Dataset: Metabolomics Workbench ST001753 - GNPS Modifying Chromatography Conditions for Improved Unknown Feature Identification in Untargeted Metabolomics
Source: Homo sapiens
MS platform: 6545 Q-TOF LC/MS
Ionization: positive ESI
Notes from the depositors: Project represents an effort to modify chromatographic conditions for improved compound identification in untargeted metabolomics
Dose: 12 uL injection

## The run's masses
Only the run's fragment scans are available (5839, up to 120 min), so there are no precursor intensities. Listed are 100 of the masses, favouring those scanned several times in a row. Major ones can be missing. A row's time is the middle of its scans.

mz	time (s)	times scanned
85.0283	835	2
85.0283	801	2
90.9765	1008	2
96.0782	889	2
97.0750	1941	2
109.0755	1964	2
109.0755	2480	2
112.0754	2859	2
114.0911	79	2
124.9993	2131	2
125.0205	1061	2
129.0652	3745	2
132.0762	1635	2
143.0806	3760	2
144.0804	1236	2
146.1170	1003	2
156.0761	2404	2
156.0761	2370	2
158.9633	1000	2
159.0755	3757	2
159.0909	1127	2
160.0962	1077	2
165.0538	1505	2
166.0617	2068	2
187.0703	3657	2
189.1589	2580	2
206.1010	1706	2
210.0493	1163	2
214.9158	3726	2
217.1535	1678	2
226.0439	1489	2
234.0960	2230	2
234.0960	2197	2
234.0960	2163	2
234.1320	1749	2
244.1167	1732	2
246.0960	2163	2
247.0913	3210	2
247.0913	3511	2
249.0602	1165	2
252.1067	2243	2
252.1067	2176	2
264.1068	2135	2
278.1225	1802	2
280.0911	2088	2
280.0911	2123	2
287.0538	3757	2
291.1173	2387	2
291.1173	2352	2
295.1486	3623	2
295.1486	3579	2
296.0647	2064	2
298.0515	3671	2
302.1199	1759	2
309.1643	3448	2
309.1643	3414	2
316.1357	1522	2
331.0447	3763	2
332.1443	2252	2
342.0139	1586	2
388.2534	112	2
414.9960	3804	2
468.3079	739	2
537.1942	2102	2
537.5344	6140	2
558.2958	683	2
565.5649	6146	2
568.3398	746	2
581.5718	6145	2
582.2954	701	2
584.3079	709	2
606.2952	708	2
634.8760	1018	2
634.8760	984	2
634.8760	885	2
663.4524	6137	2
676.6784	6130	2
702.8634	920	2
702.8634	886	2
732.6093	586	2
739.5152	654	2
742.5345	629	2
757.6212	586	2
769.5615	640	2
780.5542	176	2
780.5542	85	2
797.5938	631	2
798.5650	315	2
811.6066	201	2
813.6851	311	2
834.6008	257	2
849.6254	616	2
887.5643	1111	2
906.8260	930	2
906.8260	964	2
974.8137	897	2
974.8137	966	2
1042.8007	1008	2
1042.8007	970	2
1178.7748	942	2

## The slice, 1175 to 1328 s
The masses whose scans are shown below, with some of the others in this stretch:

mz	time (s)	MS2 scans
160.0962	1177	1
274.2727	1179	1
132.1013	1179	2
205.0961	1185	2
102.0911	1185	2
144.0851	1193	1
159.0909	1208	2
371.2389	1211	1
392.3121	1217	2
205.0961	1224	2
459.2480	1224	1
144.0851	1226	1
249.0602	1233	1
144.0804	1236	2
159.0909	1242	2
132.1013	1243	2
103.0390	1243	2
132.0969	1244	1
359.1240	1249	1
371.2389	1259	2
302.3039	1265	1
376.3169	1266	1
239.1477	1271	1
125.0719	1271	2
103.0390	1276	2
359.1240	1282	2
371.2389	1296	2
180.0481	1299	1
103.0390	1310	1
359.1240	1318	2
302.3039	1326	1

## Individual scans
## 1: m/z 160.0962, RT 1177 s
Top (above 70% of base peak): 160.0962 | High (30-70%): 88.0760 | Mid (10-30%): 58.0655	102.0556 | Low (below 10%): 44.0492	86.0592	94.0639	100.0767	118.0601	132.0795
Likely Betonicine, C[N+]1(C)CC(O)CC1C(=O)[O-] (C7H13NO3, [M+H]+). Estimated probability 0.85.
Chance of each structure:
- Betonicine, C[N+]1(C)CC(O)CC1C(=O)[O-] as [M+H]+ 0.85
- 4-methyl-1,4-oxazepane-6-carboxylic acid, CN1CCOCC(C(=O)O)C1 as [M+H]+ 0.05
- 4-hydroxy-1,1-dimethyl-3-pyrrolidin-1-iumcarboxylic acid, C[N+]1(C)CC(O)C(C(=O)O)C1 as [M]+ 0.04
- not listed 0.06
Annotated peaks:
- 44.0492 C2H6N+
- 58.0655 C3H8N+ dimethyliminium
- 88.0760 C4H10NO+ (loss of C3H4O2)
- 102.0556 C4H8NO2+ (loss of C3H6O)
- 160.0962 C7H14NO3+ precursor

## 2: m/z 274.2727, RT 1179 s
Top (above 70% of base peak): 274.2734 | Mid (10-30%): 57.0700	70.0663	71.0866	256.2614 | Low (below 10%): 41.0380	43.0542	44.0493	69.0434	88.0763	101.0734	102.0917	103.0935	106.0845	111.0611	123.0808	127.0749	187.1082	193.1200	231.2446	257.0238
The ion is C16H36NO2+.

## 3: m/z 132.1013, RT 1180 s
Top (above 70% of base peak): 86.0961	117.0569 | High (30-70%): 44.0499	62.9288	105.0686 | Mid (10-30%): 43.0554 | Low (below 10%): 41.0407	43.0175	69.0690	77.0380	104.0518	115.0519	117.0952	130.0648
Likely Leucine, CC(C)CC(N)C(=O)O or a close isomer (C6H13NO2, [M+H]+).

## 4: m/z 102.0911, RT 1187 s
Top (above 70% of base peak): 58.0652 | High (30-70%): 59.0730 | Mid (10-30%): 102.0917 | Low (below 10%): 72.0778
Likely Glycine betaine aldehyde, C[N+](C)(C)CC=O or a close isomer (C5H12NO, [M]+). Estimated probability 0.81.
Chance of each structure for C5H12NO [M]+:
- Glycine betaine aldehyde, C[N+](C)(C)CC=O 0.46
- not listed 0.54
Annotated peaks:
- 58.0652 C3H8N+ (loss of C2H4O)
- 102.0917 C5H12NO+ precursor

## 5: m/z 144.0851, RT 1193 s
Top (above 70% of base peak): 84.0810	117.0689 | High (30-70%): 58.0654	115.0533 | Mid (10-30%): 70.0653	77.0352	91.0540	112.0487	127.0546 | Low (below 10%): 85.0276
Low-mass fragments fit 84.0810 C5H10N+, 70.0653 C4H8N+, 58.0654 C3H8N+. Often a marker: 84.0810 (lysine or pipecolate immonium), 70.0653 (proline immonium); isomers are possible.

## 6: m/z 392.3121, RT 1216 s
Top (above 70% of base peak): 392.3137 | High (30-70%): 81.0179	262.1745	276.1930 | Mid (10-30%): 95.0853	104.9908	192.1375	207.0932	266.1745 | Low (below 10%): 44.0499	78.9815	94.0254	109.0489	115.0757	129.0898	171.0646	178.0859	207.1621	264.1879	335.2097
Low-mass fragments fit 115.0757 C6H11O2+, 109.0489 C3H9O4+, 95.0853 C7H11+, 44.0499 C2H6N+.

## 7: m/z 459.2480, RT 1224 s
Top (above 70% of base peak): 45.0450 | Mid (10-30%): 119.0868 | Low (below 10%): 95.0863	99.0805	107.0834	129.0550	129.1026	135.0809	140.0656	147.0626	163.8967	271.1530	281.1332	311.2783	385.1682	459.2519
Low-mass fragments fit 135.0809 C9H11O+, 129.1026 C6H13N2O+, 95.0863 C7H11+.

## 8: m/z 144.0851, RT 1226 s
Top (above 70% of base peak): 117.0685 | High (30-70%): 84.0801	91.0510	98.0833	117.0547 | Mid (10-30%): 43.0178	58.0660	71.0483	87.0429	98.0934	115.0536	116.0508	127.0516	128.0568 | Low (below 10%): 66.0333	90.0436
Low-mass fragments fit 84.0801 C5H10N+, 58.0660 C3H8N+. Often a marker: 84.0801 (lysine or pipecolate immonium); isomers are possible.

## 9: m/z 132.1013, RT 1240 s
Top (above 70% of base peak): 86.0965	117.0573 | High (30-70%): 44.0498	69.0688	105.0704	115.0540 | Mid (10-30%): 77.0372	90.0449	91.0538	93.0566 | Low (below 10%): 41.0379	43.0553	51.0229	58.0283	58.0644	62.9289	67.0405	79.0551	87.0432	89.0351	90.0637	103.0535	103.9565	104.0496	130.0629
Ion C6H14NO2+, likely [M+H]+ of C6H13NO2; structure open.

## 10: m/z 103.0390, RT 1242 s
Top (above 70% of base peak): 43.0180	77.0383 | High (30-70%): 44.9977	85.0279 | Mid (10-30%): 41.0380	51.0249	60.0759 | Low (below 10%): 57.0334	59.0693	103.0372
[M+H]+ of C4H6O3; best candidate, uncertain: Acetoacetic acid, CC(=O)CC(=O)O. Estimated probability 0.63.
Chance of each structure for C4H6O3 [M+H]+:
- Acetoacetic acid, CC(=O)CC(=O)O 0.63
- not listed 0.37
Annotated peaks:
- 41.0380 C3H5+ (loss of CH2O3)
- 43.0180 C2H3O+ (loss of C2H4O2)
- 44.9977 CHO2+ (loss of C3H6O)
- 57.0334 C3H5O+ (loss of CH2O2)
- 85.0279 C4H5O2+ (loss of H2O)

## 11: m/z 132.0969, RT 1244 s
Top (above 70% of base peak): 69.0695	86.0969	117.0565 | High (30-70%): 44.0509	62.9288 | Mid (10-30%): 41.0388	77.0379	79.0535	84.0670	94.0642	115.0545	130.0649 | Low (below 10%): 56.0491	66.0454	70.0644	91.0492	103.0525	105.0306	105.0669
Unknown.

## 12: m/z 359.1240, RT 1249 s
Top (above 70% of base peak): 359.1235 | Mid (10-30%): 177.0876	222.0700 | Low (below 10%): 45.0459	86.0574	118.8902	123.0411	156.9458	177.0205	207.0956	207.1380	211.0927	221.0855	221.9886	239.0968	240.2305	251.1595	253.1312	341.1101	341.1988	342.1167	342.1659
Candidate ion formulas, none certain: C15H23N2O6S+ 0.11.

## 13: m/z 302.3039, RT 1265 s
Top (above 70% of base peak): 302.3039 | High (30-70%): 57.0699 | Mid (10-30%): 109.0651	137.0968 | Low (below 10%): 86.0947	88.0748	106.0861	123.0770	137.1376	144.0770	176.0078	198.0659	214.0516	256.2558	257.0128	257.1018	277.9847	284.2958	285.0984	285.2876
The ion is C18H40NO2+.

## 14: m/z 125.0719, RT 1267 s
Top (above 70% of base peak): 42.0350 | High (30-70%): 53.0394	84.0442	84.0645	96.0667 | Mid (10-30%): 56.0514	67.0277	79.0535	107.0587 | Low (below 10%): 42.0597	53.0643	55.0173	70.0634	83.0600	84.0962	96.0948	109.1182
Low-mass fragments fit 84.0442 C4H6NO+, 83.0600 C4H7N2+, 53.0394 C4H5+. Often a marker: 84.0442 (glutamate or glutamine fragment); isomers are possible.

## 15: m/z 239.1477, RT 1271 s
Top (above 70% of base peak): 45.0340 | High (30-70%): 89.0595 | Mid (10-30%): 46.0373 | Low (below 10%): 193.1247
[M+H]+ of C10H22O6; best candidate, uncertain: pentaethylene glycol, OCCOCCOCCOCCOCCO. Estimated probability 0.61. Likely class: Organooxygen compounds. This scan alone may not settle the call.
Chance of each structure for C10H22O6 [M+H]+:
- pentaethylene glycol, OCCOCCOCCOCCOCCO 0.61
- not listed 0.39
Annotated peaks:
- 45.0340 C2H5O+
- 89.0595 C4H9O2+

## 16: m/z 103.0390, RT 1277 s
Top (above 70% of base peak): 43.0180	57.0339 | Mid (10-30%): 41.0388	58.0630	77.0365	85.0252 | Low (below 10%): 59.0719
[M+H]+ of C4H6O3; best candidate, uncertain: Acetoacetic acid, CC(=O)CC(=O)O. Estimated probability 0.60.
Chance of each structure for C4H6O3 [M+H]+:
- Acetoacetic acid, CC(=O)CC(=O)O 0.60
- not listed 0.40
Annotated peaks:
- 41.0388 C3H5+ (loss of CH2O3)
- 43.0180 C2H3O+ (loss of C2H4O2)
- 57.0339 C3H5O+ (loss of CH2O2)

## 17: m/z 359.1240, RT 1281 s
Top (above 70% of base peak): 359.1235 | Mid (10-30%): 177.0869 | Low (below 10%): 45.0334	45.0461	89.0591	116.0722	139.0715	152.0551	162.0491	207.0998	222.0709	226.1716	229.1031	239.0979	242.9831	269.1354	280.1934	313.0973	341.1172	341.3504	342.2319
Low-mass fragments fit 89.0591 C4H9O2+, 45.0334 C2H5O+.

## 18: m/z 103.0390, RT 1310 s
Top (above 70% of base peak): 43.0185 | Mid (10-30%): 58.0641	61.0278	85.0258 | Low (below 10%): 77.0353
[M+H]+ of C4H6O3; a weak lead is Acetoacetic acid, CC(=O)CC(=O)O or something close to it. Estimated probability 0.57.
Chance of each structure for C4H6O3 [M+H]+:
- Acetoacetic acid, CC(=O)CC(=O)O 0.27
- not listed 0.73
Annotated peaks:
- 43.0185 C2H3O+ (loss of C2H4O2)
- 61.0278 C2H5O2+ (loss of C2H2O)

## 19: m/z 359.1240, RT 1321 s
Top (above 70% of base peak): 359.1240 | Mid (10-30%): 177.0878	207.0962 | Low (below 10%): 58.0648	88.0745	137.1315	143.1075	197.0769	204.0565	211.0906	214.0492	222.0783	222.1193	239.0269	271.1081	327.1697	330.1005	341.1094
Low-mass fragments fit 143.1075 C8H15O2+, 88.0745 C4H10NO+.

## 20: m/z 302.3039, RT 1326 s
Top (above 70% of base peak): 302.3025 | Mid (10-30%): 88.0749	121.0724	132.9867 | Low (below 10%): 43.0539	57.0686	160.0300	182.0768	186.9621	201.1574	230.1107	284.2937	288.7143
Best ion formula, uncertain: C18H40NO2+.

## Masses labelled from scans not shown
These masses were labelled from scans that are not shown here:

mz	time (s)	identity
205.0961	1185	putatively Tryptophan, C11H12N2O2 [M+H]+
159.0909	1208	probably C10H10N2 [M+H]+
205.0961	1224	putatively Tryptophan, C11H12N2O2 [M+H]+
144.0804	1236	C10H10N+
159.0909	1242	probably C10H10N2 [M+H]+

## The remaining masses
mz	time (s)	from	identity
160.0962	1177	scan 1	likely Betonicine, C7H13NO3 [M+H]+
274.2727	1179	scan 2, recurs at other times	probably C16H36NO2+ (perhaps background, or a peak's tail)
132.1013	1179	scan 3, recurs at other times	likely Leucine or an isomer, C6H13NO2 [M+H]+ (perhaps background, or a peak's tail)
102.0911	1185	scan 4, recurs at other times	likely Glycine betaine aldehyde or an isomer, C5H12NO [M]+ (perhaps background, or a peak's tail)
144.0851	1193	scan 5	unlabelled
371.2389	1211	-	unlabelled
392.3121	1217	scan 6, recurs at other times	unlabelled (perhaps background, or a peak's tail)
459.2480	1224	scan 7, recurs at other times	unlabelled (perhaps background, or a peak's tail)
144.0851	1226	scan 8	unlabelled
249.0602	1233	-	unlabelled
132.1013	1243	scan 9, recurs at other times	probably C6H13NO2 [M+H]+ (perhaps background, or a peak's tail)
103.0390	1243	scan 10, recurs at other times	tentatively Acetoacetic acid, C4H6O3 [M+H]+ (perhaps background, or a peak's tail)
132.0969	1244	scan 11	unlabelled
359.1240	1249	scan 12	unlabelled
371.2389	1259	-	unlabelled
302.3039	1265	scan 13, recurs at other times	probably C18H40NO2+ (perhaps background, or a peak's tail)
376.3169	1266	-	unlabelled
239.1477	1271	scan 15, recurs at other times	tentatively pentaethylene glycol, C10H22O6 [M+H]+, usually a lab contaminant (perhaps background, or a peak's tail)
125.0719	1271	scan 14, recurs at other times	unlabelled (perhaps background, or a peak's tail)
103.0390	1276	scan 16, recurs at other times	tentatively Acetoacetic acid, C4H6O3 [M+H]+ (perhaps background, or a peak's tail)
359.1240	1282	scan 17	unlabelled
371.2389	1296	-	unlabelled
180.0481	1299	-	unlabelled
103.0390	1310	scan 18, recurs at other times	tentatively Acetoacetic acid or an isomer, C4H6O3 [M+H]+ (perhaps background, or a peak's tail)
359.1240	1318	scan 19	unlabelled
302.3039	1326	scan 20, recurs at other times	tentatively C18H40NO2+ (perhaps background, or a peak's tail)